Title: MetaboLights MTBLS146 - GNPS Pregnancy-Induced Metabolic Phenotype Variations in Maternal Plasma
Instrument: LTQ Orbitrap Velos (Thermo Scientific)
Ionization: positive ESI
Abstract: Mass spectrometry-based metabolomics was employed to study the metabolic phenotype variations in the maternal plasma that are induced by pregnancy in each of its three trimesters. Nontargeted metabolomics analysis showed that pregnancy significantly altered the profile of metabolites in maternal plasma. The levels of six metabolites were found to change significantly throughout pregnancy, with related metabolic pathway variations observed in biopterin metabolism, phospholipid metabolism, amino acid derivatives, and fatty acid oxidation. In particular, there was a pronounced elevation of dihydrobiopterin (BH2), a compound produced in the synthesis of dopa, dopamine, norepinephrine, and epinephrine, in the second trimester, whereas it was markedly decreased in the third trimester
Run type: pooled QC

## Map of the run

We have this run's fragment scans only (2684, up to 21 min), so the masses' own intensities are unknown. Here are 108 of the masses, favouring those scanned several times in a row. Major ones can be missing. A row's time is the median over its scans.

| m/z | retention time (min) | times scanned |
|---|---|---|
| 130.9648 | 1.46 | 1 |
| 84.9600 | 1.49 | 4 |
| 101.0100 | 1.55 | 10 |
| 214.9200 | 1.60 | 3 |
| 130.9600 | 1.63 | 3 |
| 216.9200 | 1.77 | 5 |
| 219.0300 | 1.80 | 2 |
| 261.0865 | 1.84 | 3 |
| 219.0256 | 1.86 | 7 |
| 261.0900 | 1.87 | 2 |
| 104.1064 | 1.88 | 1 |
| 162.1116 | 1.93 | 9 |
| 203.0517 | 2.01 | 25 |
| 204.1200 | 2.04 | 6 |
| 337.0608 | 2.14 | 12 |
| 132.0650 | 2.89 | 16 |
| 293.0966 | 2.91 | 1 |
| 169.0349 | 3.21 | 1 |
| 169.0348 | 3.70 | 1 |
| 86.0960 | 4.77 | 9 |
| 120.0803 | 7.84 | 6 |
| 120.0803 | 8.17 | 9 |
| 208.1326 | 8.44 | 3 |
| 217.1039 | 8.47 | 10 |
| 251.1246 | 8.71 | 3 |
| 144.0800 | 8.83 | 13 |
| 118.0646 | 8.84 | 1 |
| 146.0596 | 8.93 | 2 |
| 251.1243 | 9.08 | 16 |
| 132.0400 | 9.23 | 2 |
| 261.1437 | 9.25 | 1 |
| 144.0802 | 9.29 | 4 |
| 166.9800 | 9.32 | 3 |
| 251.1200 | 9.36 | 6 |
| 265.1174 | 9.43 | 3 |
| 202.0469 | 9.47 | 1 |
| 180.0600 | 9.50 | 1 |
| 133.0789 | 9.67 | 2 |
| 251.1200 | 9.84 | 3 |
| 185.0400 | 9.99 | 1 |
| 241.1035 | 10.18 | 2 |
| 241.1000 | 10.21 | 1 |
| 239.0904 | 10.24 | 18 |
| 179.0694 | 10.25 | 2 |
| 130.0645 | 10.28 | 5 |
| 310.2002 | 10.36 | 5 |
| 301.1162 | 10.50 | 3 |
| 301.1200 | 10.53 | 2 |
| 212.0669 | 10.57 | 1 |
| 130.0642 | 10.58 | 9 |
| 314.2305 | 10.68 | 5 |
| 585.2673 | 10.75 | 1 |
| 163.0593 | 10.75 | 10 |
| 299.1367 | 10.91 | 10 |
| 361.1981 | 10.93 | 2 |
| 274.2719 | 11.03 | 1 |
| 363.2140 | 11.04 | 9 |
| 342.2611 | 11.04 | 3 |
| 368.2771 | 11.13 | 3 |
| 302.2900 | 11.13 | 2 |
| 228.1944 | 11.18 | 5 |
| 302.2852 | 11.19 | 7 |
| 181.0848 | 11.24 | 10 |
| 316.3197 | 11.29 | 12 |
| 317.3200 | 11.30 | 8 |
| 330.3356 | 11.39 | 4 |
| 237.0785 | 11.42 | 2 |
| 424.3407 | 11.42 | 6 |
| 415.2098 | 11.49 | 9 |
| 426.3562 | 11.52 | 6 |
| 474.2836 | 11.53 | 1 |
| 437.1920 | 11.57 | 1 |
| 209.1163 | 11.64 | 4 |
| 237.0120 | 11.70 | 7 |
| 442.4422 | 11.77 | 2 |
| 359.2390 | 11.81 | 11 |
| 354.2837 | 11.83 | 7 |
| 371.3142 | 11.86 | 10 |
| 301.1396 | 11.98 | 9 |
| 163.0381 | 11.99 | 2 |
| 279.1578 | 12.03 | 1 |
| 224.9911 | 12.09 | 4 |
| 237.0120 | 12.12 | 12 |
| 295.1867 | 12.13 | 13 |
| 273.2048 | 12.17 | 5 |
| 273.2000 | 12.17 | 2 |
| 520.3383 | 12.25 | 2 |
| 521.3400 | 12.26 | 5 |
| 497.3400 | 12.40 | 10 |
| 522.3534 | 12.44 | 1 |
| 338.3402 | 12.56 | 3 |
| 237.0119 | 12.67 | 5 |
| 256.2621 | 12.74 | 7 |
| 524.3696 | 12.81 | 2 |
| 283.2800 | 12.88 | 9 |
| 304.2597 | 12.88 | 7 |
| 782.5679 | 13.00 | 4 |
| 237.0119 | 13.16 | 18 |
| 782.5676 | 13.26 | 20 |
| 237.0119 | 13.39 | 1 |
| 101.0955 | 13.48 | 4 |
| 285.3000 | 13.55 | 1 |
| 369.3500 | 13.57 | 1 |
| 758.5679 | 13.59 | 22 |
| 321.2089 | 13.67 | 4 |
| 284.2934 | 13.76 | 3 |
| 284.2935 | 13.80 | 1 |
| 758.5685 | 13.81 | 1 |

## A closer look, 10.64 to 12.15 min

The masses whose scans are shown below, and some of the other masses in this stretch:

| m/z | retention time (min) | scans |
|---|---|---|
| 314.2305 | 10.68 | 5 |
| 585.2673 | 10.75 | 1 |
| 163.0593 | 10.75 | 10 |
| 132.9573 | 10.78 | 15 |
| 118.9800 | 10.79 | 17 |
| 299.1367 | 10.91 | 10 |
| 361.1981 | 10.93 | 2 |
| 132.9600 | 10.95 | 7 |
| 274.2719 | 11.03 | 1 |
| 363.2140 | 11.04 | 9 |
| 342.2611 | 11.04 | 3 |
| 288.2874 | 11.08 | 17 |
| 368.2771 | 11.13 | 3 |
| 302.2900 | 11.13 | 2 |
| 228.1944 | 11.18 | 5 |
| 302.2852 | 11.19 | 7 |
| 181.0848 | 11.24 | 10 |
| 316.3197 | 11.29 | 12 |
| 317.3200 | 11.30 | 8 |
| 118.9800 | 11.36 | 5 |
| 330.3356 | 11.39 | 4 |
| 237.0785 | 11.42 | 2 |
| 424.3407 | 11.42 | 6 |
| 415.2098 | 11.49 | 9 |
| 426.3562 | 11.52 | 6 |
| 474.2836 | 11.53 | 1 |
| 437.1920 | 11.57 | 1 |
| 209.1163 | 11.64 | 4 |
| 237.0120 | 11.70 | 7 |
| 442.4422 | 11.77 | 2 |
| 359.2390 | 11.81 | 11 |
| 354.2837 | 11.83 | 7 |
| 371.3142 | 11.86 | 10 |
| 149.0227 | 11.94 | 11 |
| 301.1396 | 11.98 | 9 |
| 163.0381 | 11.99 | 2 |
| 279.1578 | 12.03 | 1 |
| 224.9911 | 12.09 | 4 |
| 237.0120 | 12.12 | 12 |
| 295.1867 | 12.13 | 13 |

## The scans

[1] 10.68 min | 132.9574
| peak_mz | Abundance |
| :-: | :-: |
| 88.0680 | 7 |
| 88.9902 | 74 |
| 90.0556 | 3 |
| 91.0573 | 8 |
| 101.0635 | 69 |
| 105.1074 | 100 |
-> Likely inorganic or metal-containing ion. This scan alone may not settle the call.

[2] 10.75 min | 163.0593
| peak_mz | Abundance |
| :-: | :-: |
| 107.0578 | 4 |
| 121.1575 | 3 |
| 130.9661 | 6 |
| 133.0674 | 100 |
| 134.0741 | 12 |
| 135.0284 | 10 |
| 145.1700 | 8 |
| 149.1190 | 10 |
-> Best ion formula, uncertain: C6H11O5+. This scan alone may not settle the call. Much of the strong signal is not assigned to this ion.

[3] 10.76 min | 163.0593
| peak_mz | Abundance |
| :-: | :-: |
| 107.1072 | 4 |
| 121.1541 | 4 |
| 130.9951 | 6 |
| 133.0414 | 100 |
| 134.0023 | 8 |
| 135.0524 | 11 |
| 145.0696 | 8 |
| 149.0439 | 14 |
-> Best ion formula, uncertain: C6H11O5+. This scan alone may not settle the call. Much of the strong signal is not assigned to this ion.

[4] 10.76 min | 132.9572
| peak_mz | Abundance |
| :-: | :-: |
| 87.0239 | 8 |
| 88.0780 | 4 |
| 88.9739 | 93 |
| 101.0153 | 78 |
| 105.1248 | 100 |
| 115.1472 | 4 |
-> Likely inorganic or metal-containing ion. This scan alone may not settle the call.

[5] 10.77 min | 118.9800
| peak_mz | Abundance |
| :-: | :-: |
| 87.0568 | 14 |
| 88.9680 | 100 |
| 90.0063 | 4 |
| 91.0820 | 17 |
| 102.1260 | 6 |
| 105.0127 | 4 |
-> Likely inorganic or metal-containing ion. This scan alone may not settle the call.

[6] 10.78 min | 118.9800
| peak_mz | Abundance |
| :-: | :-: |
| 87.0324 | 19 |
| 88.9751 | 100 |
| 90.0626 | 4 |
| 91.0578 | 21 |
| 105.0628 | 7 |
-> Likely inorganic or metal-containing ion. This scan alone may not settle the call.

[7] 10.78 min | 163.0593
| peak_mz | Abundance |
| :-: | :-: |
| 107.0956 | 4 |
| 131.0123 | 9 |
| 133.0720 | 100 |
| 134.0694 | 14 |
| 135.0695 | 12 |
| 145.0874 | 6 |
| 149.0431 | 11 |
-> Best ion formula, uncertain: C6H11O5+. This scan alone may not settle the call. Much of the strong signal is not assigned to this ion.

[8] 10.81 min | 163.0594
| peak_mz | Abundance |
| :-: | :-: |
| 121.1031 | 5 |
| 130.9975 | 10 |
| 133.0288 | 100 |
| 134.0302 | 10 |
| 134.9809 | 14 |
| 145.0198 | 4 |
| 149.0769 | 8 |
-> Best ion formula, uncertain: C6H11O5+. This scan alone may not settle the call. Much of the strong signal is not assigned to this ion.

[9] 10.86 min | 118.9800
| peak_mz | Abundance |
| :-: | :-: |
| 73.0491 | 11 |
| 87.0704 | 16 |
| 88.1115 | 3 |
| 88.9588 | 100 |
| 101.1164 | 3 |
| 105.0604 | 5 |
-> Likely inorganic or metal-containing ion. This scan alone may not settle the call.

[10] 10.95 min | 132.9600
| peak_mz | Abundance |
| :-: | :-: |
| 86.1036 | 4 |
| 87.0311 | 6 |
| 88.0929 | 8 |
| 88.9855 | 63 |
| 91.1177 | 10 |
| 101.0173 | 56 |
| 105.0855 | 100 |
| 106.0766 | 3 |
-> Likely inorganic or metal-containing ion. This scan alone may not settle the call.

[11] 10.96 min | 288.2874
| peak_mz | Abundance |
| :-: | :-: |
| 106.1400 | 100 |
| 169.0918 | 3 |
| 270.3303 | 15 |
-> Best ion formula, uncertain: C17H38NO2+. This scan alone may not settle the call. Much of the strong signal is not assigned to this ion.

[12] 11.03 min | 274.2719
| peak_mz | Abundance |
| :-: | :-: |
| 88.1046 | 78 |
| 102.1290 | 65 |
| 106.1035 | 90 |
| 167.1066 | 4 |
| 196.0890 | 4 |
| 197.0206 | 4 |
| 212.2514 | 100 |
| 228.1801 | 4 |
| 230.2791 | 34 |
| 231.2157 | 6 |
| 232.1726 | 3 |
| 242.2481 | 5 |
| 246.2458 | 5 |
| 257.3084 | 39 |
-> Best ion formula, uncertain: C16H36NO2+. This scan alone may not settle the call.

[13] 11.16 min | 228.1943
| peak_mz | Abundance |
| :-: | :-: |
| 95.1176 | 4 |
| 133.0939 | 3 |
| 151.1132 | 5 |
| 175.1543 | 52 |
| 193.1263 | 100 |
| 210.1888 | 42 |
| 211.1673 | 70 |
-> Ion formula C13H26NO2+; adduct and structure open. This scan alone may not settle the call. Much of the strong signal is not assigned to this ion.

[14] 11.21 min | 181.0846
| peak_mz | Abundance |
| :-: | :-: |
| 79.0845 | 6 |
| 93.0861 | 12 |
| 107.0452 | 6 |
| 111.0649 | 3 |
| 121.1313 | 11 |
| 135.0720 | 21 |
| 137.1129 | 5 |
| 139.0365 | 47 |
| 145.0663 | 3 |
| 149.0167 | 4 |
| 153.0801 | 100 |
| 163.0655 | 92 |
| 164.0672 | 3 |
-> Best ion formula, uncertain: C10H13O3+. This scan alone may not settle the call. Much of the strong signal is not assigned to this ion.

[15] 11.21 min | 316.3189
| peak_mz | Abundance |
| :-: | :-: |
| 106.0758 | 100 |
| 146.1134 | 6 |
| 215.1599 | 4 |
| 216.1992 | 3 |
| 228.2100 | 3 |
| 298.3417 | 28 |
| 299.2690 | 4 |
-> Best ion formula, uncertain: C19H42NO2+. This scan alone may not settle the call. Much of the strong signal is not assigned to this ion.

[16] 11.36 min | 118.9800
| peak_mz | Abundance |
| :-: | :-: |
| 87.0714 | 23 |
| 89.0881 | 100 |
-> Likely inorganic or metal-containing ion. This scan alone may not settle the call.

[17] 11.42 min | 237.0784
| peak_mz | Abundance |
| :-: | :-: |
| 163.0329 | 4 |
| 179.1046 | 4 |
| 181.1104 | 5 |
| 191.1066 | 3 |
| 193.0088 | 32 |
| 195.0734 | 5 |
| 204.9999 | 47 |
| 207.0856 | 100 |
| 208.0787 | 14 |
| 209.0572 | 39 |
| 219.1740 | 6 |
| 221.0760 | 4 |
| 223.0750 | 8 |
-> Likely siloxane background ion. This scan alone may not settle the call.

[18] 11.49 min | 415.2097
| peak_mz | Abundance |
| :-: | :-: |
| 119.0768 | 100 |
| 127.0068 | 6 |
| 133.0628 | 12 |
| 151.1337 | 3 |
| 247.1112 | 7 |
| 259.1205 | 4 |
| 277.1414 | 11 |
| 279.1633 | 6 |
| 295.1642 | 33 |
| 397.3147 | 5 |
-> Best ion formula, uncertain: C24H31O6+. This scan alone may not settle the call. Much of the strong signal is not assigned to this ion.

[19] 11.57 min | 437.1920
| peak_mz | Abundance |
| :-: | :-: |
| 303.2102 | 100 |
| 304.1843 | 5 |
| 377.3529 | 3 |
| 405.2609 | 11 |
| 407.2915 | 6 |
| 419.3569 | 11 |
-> Best ion formula, uncertain: C24H30NaO6+. Another ion of the same compound would help confirm this.

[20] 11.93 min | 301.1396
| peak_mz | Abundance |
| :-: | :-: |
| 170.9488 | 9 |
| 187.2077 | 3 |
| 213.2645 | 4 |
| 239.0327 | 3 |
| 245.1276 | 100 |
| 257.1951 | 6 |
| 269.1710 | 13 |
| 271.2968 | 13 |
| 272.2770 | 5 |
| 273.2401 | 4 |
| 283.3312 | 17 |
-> Best ion formula, uncertain: C16H22NaO4+. Another ion of the same compound would help confirm this. Much of the strong signal is not assigned to this ion.

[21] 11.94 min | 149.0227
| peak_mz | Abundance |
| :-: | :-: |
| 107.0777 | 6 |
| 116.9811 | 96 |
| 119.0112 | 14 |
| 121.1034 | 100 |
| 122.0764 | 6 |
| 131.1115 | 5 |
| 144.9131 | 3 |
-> Best ion formula, uncertain: C8H5O3+. Possibly formed in the source. Much of the strong signal is not assigned to this ion.

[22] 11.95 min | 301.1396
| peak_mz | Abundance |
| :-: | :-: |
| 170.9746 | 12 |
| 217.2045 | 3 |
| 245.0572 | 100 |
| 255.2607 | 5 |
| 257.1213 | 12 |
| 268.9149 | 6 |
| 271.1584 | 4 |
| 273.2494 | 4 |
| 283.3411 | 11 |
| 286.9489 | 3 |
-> Ion formula C16H22NaO4+; adduct and structure open. Another ion of the same compound would help confirm this. Much of the strong signal is not assigned to this ion.

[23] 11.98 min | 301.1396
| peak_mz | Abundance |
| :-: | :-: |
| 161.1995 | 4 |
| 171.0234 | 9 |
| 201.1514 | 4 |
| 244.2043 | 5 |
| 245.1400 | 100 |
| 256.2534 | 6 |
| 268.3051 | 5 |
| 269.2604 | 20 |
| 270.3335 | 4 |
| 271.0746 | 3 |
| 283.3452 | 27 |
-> Ion formula C16H22NaO4+; adduct and structure open. Another ion of the same compound would help confirm this. Much of the strong signal is not assigned to this ion.

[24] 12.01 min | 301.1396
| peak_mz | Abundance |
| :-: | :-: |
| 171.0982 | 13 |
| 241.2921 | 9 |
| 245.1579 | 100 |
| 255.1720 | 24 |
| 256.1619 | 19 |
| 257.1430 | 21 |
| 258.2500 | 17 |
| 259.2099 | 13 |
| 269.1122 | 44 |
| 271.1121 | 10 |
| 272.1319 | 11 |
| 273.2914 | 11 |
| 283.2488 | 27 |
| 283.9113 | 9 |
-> Ion formula C16H22NaO4+; adduct and structure open. Another ion of the same compound would help confirm this. Much of the strong signal is not assigned to this ion.

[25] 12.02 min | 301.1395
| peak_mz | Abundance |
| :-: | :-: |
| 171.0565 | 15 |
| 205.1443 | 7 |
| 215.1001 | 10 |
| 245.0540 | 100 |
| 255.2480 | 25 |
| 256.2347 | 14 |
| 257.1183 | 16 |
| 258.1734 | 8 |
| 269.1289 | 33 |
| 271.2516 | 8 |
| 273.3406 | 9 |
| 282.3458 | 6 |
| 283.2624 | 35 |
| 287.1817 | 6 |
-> Best ion formula, uncertain: C16H22NaO4+. Another ion of the same compound would help confirm this. Much of the strong signal is not assigned to this ion.

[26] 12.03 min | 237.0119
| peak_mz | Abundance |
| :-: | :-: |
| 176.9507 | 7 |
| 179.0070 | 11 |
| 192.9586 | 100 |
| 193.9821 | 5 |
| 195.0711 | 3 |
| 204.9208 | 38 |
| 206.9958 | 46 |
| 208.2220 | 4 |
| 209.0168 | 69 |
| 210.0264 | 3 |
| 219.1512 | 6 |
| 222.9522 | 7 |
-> Likely inorganic or metal-containing ion. This scan alone may not settle the call.

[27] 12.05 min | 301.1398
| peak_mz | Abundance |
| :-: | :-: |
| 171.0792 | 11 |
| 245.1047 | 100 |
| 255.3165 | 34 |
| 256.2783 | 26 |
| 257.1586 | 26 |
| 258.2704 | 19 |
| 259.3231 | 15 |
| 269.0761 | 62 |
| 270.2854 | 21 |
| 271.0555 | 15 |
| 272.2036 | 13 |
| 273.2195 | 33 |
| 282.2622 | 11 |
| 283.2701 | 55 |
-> Best ion formula, uncertain: C16H22NaO4+. Another ion of the same compound would help confirm this. Much of the strong signal is not assigned to this ion.

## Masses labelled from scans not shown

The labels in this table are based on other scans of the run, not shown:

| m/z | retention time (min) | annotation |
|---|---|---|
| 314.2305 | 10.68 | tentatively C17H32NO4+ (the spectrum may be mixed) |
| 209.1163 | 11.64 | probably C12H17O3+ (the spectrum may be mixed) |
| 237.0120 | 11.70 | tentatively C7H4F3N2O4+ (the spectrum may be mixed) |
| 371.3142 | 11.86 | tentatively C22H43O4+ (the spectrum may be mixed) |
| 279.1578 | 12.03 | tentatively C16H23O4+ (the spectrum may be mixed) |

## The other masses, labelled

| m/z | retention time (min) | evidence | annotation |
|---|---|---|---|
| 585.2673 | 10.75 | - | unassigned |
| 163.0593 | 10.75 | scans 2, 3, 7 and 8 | tentatively C6H11O5+ (the spectrum may be mixed) |
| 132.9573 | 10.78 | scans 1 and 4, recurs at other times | probably an inorganic or metal-containing ion (perhaps background, or a peak's tail) |
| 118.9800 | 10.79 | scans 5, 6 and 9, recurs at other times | probably an inorganic or metal-containing ion (perhaps background, or a peak's tail) |
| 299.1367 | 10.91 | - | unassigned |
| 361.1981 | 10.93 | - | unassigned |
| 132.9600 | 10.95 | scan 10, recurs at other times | probably an inorganic or metal-containing ion (perhaps background, or a peak's tail) |
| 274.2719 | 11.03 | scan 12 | tentatively C16H36NO2+ |
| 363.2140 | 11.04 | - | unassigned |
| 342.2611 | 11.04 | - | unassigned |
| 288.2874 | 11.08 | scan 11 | tentatively C17H38NO2+ (the spectrum may be mixed) |
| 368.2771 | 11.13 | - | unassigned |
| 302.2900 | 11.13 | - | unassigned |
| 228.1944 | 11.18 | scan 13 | probably C13H26NO2+ (the spectrum may be mixed) |
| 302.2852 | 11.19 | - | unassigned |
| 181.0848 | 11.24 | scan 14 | tentatively C10H13O3+ (the spectrum may be mixed) |
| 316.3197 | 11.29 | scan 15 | tentatively C19H42NO2+ (the spectrum may be mixed) |
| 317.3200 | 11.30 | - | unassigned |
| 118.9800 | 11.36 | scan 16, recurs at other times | probably an inorganic or metal-containing ion (perhaps background, or a peak's tail) |
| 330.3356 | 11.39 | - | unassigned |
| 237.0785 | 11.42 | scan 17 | probably a siloxane background ion |
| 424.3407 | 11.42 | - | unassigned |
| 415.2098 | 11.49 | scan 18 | tentatively C24H31O6+ (the spectrum may be mixed) |
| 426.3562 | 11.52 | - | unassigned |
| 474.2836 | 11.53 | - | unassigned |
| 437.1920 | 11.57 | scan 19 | tentatively C24H30NaO6+ |
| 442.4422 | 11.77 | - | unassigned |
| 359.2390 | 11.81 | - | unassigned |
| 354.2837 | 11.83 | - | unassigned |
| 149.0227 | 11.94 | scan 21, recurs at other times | tentatively C8H5O3+ (the spectrum may be mixed) (perhaps background, or a peak's tail) |
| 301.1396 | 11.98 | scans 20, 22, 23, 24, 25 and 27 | tentatively C16H22NaO4+ (the spectrum may be mixed) |
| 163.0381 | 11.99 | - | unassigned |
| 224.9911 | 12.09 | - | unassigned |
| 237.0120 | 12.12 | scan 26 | probably an inorganic or metal-containing ion |
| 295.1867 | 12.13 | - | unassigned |